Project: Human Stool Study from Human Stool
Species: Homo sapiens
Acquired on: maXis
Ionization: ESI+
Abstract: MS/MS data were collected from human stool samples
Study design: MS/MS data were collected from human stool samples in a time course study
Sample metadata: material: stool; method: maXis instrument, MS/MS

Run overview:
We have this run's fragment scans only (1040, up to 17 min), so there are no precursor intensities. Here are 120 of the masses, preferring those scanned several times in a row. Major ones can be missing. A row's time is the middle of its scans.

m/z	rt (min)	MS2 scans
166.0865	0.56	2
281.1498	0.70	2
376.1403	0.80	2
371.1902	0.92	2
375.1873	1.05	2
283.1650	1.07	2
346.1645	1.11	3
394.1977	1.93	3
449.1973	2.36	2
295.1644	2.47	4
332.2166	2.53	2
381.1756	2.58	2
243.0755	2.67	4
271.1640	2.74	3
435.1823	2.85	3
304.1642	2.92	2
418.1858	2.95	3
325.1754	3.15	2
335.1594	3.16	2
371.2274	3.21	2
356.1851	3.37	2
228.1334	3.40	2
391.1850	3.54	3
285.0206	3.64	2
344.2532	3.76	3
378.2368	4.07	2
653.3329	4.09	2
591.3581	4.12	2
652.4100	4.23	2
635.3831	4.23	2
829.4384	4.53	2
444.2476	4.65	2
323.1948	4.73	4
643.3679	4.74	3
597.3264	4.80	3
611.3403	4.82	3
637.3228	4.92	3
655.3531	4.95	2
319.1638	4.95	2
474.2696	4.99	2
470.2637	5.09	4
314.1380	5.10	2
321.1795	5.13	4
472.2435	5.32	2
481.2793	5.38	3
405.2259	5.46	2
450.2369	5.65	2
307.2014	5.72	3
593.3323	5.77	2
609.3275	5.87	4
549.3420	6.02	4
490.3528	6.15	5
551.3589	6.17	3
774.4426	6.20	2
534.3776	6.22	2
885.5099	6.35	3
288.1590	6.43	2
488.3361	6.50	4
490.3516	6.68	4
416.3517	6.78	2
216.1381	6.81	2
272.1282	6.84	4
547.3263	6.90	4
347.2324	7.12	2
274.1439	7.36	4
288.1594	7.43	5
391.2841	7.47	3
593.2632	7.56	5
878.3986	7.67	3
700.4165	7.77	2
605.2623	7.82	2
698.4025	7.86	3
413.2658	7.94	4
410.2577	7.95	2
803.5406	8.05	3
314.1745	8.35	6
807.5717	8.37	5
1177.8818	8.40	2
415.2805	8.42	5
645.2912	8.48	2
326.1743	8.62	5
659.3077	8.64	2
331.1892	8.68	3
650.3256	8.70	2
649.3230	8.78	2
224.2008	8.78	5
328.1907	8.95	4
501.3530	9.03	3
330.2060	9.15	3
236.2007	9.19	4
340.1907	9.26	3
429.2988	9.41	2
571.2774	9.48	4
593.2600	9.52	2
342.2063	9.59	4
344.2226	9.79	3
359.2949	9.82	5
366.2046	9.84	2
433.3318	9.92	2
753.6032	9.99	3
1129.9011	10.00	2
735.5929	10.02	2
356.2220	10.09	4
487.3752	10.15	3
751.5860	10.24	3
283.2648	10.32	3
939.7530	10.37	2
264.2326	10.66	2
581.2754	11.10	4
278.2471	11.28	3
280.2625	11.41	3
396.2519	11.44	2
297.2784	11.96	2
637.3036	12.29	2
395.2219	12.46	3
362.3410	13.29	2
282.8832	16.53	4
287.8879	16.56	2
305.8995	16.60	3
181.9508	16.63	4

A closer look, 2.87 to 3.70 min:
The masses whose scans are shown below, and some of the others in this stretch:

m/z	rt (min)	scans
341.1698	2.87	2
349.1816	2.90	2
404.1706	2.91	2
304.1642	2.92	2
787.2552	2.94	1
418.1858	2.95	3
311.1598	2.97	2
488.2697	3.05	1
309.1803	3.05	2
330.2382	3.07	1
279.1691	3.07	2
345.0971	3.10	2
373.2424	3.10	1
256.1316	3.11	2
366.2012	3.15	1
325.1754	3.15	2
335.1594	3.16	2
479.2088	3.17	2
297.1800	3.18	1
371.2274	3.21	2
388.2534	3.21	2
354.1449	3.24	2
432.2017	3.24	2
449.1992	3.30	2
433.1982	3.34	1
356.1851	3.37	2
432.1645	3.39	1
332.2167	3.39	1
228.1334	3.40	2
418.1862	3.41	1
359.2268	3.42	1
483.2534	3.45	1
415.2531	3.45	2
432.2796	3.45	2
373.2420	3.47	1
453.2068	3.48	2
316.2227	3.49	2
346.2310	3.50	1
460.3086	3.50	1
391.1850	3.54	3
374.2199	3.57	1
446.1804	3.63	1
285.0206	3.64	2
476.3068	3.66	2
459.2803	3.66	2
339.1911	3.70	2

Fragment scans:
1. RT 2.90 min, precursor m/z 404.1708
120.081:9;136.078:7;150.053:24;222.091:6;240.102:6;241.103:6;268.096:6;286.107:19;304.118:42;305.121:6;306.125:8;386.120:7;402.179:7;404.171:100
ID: Tentative composition C21H26NO7+. This scan alone may not settle the call.

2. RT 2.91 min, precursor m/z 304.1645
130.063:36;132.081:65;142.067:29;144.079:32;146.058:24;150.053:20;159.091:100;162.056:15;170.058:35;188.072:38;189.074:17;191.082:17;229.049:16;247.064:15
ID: Likely formula C16H21N3O3 ([M+H]+, ion C16H22N3O3+). Confidence 0.78. Likely class: Carboxylic acids and derivatives.
Annotated peaks: 132.081 = C9H10N+; 144.079 = C10H10N+; 159.091 = C10H11N2+; 191.082 = C10H11N2O2+
Chance of each structure: 0.13 tryptophylvaline, CC(C)C(NC(=O)C(N)Cc1c[nH]c2ccccc12)C(=O)O as [M+H]+; 0.07 2-(2-aminopentanoylamino)-3-(1H-indol-3-yl)propanoic acid, CCCC(N)C(=O)NC(Cc1c[nH]c2ccccc12)C(=O)O as [M+H]+; 0.06 Val-trp, CC(C)C(N)C(=O)NC(Cc1c[nH]c2ccccc12)C(=O)O as [M+H]+; 0.04 CC(=O)C=C(C)NC(Cc1c[nH]c2ccccc12)C(=O)O as [M+NH4]+; 0.70 something else

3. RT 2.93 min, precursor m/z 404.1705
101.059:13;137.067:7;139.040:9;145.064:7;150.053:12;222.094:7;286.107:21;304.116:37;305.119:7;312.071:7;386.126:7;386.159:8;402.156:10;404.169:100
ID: Tentative composition C21H26NO7+. Confidence 0.80.
Annotated peaks: 101.059 = C5H9O2+; 139.040 = C7H7O3+; 145.064 = C10H9O+; 150.053 = C8H8NO2+; 286.107 = C16H16NO4+; 304.116 = C16H18NO5+; 386.159 = C21H24NO6+; 404.169 = C21H26NO7+ precursor

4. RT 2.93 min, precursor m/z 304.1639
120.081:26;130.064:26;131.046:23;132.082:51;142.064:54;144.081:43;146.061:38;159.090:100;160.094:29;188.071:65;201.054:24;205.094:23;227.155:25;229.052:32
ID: [M+H]+ of C16H21N3O3; a weak lead is Val-trp, CC(C)C(N)C(=O)NC(Cc1c[nH]c2ccccc12)C(=O)O or something close to it. Confidence 0.58.
Annotated peaks: 120.081 = C8H10N+; 130.064 = C9H8N+; 132.082 = C9H10N+; 142.064 = C10H8N+; 144.081 = C10H10N+; 146.061 = C9H8NO+; 188.071 = C11H10NO2+; 201.054 = C12H9O3+; 227.155 = C15H19N2+
Chance of each structure: 0.21 Val-trp, CC(C)C(N)C(=O)NC(Cc1c[nH]c2ccccc12)C(=O)O as [M+H]+; 0.09 2-(2-aminopentanoylamino)-3-(1H-indol-3-yl)propanoic acid, CCCC(N)C(=O)NC(Cc1c[nH]c2ccccc12)C(=O)O as [M+H]+; 0.06 tryptophylvaline, CC(C)C(NC(=O)C(N)Cc1c[nH]c2ccccc12)C(=O)O as [M+H]+; 0.04 CC(=O)C=C(C)NC(Cc1c[nH]c2ccccc12)C(=O)O as [M+NH4]+; 0.60 something else

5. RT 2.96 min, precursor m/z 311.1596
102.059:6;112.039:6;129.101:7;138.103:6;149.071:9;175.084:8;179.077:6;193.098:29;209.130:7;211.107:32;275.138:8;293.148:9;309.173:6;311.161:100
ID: Neutral losses: H2O to 293.148, 2 H2O to 275.138. Candidate ion formulas, none certain: C15H23N2O5+ 0.82. Top candidate: [M+H]+ of C15H22N2O5. Assuming C15H23N2O5+: peaks explained: 293.148 C15H21N2O4+, 275.138 C15H19N2O3+, 211.107 C10H15N2O3+, 193.098 C10H13N2O2+, 149.071 C8H9N2O+, 112.039 C5H6NO2+.

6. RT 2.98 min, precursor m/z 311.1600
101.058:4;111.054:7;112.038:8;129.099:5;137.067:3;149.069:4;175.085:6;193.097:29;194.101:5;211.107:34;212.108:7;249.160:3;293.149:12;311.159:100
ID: Tentative composition C15H23N2O5+. Confidence 0.68.
Annotated peaks: 111.054 = C5H7N2O+; 112.038 = C5H6NO2+; 175.085 = C10H11N2O+; 193.097 = C10H13N2O2+; 211.107 = C10H15N2O3+; 249.160 = C14H21N2O2+; 293.149 = C15H21N2O4+; 311.159 = C15H23N2O5+ precursor
Chance of each structure for C15H22N2O5 [M+H]+: 0.30 5-[[3-(4-carboxybutoxy)-2-pyridinyl]amino]pentanoic acid, O=C(O)CCCCNc1ncccc1OCCCCC(=O)O; 0.03 O=C(O)CCCCN(CCCCC(=O)O)c1ncccc1O (in silico); 0.67 something else

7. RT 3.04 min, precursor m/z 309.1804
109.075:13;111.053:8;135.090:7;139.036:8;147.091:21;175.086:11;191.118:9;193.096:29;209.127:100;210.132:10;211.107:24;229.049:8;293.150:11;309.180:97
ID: Fragments with one fitting formula: 147.091 C9H11N2+. Candidate ion formulas, none certain: C16H25N2O4+ 0.48.

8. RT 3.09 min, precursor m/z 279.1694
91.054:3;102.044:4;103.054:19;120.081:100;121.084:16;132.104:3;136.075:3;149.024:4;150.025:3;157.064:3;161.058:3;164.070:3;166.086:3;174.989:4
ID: [M+H]+ of C15H22N2O3; a weak lead is 2-[[(2S)-2-amino-3-phenylpropanoyl]amino]hexanoic acid, CCCCC(NC(=O)C(N)Cc1ccccc1)C(=O)O or something close to it. Confidence 0.52.
Annotated peaks: 103.054 = C8H7+; 120.081 = C8H10N+

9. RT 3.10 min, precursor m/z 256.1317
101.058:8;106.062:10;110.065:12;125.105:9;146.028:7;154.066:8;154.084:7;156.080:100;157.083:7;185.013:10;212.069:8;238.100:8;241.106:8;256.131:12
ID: Likely formula C16H17NO2 ([M+H]+, ion C16H18NO2+). This scan alone may not settle the call. Confidence 0.74.
Annotated peaks: 156.080 = C11H10N+; 212.069 = C13H10NO2+; 256.131 = C16H18NO2+ precursor
Chance of each structure for C16H17NO2 [M+H]+: 0.23 tert-butyl (NE)-N-(naphthalen-1-ylmethylidene)carbamate, CC(C)(C)OC(=O)N=Cc1cccc2ccccc12; 0.77 something else

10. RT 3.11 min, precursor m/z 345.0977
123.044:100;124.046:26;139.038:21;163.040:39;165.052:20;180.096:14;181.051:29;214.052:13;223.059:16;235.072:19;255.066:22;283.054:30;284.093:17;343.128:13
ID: Tentative composition C18H17O7+.

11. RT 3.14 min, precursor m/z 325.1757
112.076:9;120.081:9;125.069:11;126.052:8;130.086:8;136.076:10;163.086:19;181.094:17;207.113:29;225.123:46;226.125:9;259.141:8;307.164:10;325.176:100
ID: Likely formula C16H24N2O5 ([M+H]+, ion C16H25N2O5+). Confidence 0.78.
Annotated peaks: 112.076 = C6H10NO+; 120.081 = C8H10N+; 130.086 = C6H12NO2+; 136.076 = C8H10NO+; 163.086 = C9H11N2O+; 207.113 = C11H15N2O2+; 225.123 = C11H17N2O3+; 307.164 = C16H23N2O4+; 325.176 = C16H25N2O5+ precursor

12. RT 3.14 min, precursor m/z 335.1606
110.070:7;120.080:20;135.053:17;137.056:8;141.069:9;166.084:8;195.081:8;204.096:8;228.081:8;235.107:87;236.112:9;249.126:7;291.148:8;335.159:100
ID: Tentative composition C17H23N2O5+. Confidence 0.57.
Annotated peaks: 120.080 = C8H10N+; 137.056 = C3H9N2O4+; 141.069 = C11H9+; 195.081 = C14H11O+; 235.107 = C12H15N2O3+; 335.159 = C17H23N2O5+ precursor

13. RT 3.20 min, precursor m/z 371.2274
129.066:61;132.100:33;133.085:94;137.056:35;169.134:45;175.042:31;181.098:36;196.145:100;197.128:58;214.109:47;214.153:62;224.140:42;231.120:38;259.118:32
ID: Ion formula C16H35O9+; adduct and structure open. This scan alone may not settle the call. Much of the strong signal is not assigned to this ion.

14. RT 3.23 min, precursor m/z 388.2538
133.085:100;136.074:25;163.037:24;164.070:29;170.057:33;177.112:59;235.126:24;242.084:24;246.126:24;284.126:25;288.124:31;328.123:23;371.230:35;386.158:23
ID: Tentative composition C16H38NO9+.

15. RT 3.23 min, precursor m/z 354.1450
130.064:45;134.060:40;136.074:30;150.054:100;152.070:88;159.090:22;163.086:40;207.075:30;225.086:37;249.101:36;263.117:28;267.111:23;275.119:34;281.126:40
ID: Likely formula C19H19N3O4 ([M+H]+, ion C19H20N3O4+). Confidence 0.85.
Annotated peaks: 130.064 = C9H8N+; 134.060 = C8H8NO+; 150.054 = C8H8NO2+; 152.070 = C8H10NO2+; 159.090 = C10H11N2+; 163.086 = C9H11N2O+; 207.075 = C10H11N2O3+; 225.086 = C10H13N2O4+; 249.101 = C16H13N2O+; 263.117 = C17H15N2O+; 267.111 = C16H15N2O2+; 275.119 = C18H15N2O+; 281.126 = C17H17N2O2+
Chance of each structure for C19H19N3O4 [M+H]+: 0.46 Cc1ncc(CO)c(C2NC(C(=O)O)Cc3c2[nH]c2ccccc32)c1O; 0.09 Cc1ncc(CO)c(C=NC(Cc2c[nH]c3ccccc23)C(=O)O)c1O; 0.03 O=C(O)C1=CC(=CC=NC(Cc2c[nH]c3ccccc23)C(=O)O)CCN1; 0.42 something else

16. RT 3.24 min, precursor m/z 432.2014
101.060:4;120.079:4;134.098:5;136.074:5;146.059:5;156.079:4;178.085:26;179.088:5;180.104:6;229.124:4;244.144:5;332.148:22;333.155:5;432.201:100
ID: Neutral losses: C8H13NO5 to 229.124.

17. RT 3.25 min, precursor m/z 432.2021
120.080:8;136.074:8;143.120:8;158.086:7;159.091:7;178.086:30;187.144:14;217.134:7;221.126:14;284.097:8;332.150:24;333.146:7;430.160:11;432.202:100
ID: Fragments with one fitting formula: 120.080 C8H10N+.

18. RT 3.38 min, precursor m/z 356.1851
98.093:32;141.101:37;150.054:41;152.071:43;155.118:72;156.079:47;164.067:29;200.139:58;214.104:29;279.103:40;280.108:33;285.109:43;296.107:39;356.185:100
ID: Tentative composition C21H26NO4+.

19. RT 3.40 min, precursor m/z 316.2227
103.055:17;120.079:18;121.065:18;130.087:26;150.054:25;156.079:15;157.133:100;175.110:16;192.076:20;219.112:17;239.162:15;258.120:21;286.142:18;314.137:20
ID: Tentative composition C15H30N3O4+. This scan alone may not settle the call. Much of the strong signal is not assigned to this ion.

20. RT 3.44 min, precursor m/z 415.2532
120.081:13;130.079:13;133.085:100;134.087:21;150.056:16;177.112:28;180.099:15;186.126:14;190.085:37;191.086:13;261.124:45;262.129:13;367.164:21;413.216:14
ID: Fragments with one fitting formula: 120.081 C8H10N+.

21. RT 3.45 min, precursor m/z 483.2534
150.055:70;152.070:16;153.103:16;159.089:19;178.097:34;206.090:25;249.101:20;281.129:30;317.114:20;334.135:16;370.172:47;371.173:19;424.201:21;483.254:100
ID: Fragments with one fitting formula: 153.103 C8H13N2O+.

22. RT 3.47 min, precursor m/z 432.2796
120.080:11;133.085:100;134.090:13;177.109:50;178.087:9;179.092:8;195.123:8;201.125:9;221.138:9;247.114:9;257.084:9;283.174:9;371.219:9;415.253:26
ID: Likely Nonaethylene glycol, OCCOCCOCCOCCOCCOCCOCCOCCOCCO (C18H38O10, [M+NH4]+). Confidence 0.86. Likely class: Organooxygen compounds. This scan alone may not settle the call.
Annotated peaks: 133.085 = C6H13O3+; 178.087 = C10H12NO2+; 179.092 = C7H15O5+; 195.123 = C8H19O5+; 221.138 = C10H21O5+; 283.174 = C12H27O7+; 415.253 = C18H39O10+
Chance of each structure for C18H38O10 [M+NH4]+: 0.86 Nonaethylene glycol, OCCOCCOCCOCCOCCOCCOCCOCCOCCO; 0.14 something else

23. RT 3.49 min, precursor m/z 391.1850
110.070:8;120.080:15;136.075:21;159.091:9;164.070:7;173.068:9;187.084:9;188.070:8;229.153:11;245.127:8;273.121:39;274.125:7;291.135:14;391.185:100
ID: Neutral losses: C6H10O4 to 245.127. Fragments with one fitting formula: 159.091 C10H11N2+, 120.080 C8H10N+.

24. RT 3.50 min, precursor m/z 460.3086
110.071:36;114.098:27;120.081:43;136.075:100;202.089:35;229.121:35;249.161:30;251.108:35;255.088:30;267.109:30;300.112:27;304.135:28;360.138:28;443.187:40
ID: Fragments with one fitting formula: 120.081 C8H10N+.

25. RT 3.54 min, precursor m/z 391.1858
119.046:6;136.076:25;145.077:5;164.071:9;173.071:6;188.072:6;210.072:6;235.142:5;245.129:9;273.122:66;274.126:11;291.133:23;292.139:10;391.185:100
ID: Neutral losses: C6H10O4 to 245.129. Fragments with one fitting formula: 136.076 C8H10NO+.

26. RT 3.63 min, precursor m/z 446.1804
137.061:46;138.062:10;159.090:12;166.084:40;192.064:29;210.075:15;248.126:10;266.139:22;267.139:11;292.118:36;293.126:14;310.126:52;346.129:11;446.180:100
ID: Tentative composition C23H28NO8+. Confidence 0.53.
Annotated peaks: 137.061 = C8H9O2+; 192.064 = C10H10NO3+; 210.075 = C10H12NO4+; 248.126 = C14H18NO3+; 266.139 = C14H20NO4+; 267.139 = C18H19O2+; 292.118 = C15H18NO5+; 293.126 = C15H19NO5+•; 310.126 = C15H20NO6+; 346.129 = C18H20NO6+; 446.180 = C23H28NO8+ precursor

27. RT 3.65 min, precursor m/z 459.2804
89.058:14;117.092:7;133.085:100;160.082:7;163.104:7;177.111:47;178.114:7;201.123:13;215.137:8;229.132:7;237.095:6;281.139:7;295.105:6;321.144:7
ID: Likely decaethylene glycol, OCCOCCOCCOCCOCCOCCOCCOCCOCCOCCO (C20H42O11, [M+H]+). Confidence 0.82. Likely class: Organooxygen compounds.
Annotated peaks: 133.085 = C6H13O3+; 177.111 = C8H17O4+; 237.095 = C9H17O7+
Chance of each structure for C20H42O11 [M+H]+: 0.82 decaethylene glycol, OCCOCCOCCOCCOCCOCCOCCOCCOCCOCCO; 0.18 something else

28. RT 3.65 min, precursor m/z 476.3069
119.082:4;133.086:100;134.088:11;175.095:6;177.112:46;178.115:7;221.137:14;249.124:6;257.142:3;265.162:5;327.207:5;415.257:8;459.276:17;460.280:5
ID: Appears at about the same time as scan 27, and the two masses fit one molecule, C20H42O11, as [M+H]+ there and [M+NH4]+ here. Likely decaethylene glycol, OCCOCCOCCOCCOCCOCCOCCOCCOCCOCCO (C20H42O11, [M+NH4]+). Confidence 0.84. Likely class: Organooxygen compounds.
Annotated peaks: 133.086 = C6H13O3+; 175.095 = C8H15O4+; 177.112 = C8H17O4+; 221.137 = C10H21O5+; 459.276 = C20H43O11+
Chance of each structure for C20H42O11 [M+NH4]+: 0.84 decaethylene glycol, OCCOCCOCCOCCOCCOCCOCCOCCOCCOCCO; 0.16 something else

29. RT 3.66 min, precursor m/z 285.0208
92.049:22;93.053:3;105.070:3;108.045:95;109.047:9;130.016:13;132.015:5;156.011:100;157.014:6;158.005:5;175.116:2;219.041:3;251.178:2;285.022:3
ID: Likely Sulfachloropyridazine, Nc1ccc(S(=O)(=O)Nc2ccc(Cl)nn2)cc1 (C10H9ClN4O2S, [M+H]+). Confidence 0.88. Likely class: Benzene and substituted derivatives.
Annotated peaks: 92.049 = C6H6N+; 108.045 = C6H6NO+; 130.016 = C4H5ClN3+; 156.011 = C6H6NO2S+; 285.022 = C10H10ClN4O2S+ precursor
Chance of each structure for C10H9ClN4O2S [M+H]+: 0.88 Sulfachloropyridazine, Nc1ccc(S(=O)(=O)Nc2ccc(Cl)nn2)cc1; 0.04 Sulfaclozine, Nc1ccc(S(=O)(=O)Nc2cncc(Cl)n2)cc1; 0.08 something else

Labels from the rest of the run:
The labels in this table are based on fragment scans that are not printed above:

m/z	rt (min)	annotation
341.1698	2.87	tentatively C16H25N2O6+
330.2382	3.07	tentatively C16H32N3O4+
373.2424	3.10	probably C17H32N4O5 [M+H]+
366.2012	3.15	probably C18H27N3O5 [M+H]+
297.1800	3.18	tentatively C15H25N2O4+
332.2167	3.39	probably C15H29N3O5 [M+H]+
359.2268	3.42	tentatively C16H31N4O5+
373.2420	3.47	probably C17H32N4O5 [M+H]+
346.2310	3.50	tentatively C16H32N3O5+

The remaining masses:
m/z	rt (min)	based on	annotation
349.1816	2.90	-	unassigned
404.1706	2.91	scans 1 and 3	tentatively C21H26NO7+
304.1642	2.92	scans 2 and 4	tentatively Val-trp or an isomer, C16H21N3O3 [M+H]+
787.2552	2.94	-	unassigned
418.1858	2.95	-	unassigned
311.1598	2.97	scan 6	tentatively C15H23N2O5+
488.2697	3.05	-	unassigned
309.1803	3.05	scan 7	unassigned
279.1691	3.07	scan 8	tentatively 2-[[(2S)-2-amino-3-phenylpropanoyl]amino]hexanoic acid or an isomer, C15H22N2O3 [M+H]+
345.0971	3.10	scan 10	tentatively C18H17O7+
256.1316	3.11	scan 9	probably C16H17NO2 [M+H]+
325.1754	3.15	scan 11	probably C16H24N2O5 [M+H]+
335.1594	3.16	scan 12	tentatively C17H23N2O5+
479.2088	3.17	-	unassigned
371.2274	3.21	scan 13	probably C16H35O9+ (the spectrum may be mixed), in a PEG-type series, so probably a contaminant
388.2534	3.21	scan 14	tentatively C16H38NO9+, in a PEG-type series, so probably a contaminant
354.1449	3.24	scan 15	probably C19H19N3O4 [M+H]+
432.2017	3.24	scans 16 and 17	unassigned
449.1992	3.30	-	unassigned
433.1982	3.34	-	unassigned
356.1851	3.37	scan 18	tentatively C21H26NO4+
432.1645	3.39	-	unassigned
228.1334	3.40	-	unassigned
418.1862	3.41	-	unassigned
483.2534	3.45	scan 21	unassigned
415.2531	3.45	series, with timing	probably [M+H]+ of the molecule that gives 432.2796 (likely Nonaethylene glycol), usually a lab contaminant
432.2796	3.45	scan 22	likely Nonaethylene glycol, C18H38O10 [M+NH4]+, usually a lab contaminant
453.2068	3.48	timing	probably [M+K]+ of the molecule that gives 432.2796 (likely Nonaethylene glycol), usually a lab contaminant
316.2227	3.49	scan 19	tentatively C15H30N3O4+ (the spectrum may be mixed)
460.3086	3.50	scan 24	unassigned
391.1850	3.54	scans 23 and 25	unassigned
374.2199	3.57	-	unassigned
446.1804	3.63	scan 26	tentatively C23H28NO8+
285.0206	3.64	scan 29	likely Sulfachloropyridazine, C10H9ClN4O2S [M+H]+, often an added standard
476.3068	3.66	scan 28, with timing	probably [M+NH4]+ of the molecule that gives 459.2803 (likely decaethylene glycol), usually a lab contaminant
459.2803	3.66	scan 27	likely decaethylene glycol, C20H42O11 [M+H]+, usually a lab contaminant
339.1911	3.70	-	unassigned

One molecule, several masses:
- At 3.45 min, 3 masses probably come from one molecule, likely Nonaethylene glycol (C18H38O10), usually a lab contaminant: 432.2796 [M+NH4]+, 415.2531 [M+H]+ and 453.2068 [M+K]+.
- At 3.66 min, 2 masses probably come from one molecule, likely decaethylene glycol (C20H42O11), usually a lab contaminant: 459.2803 [M+H]+ and 476.3068 [M+NH4]+.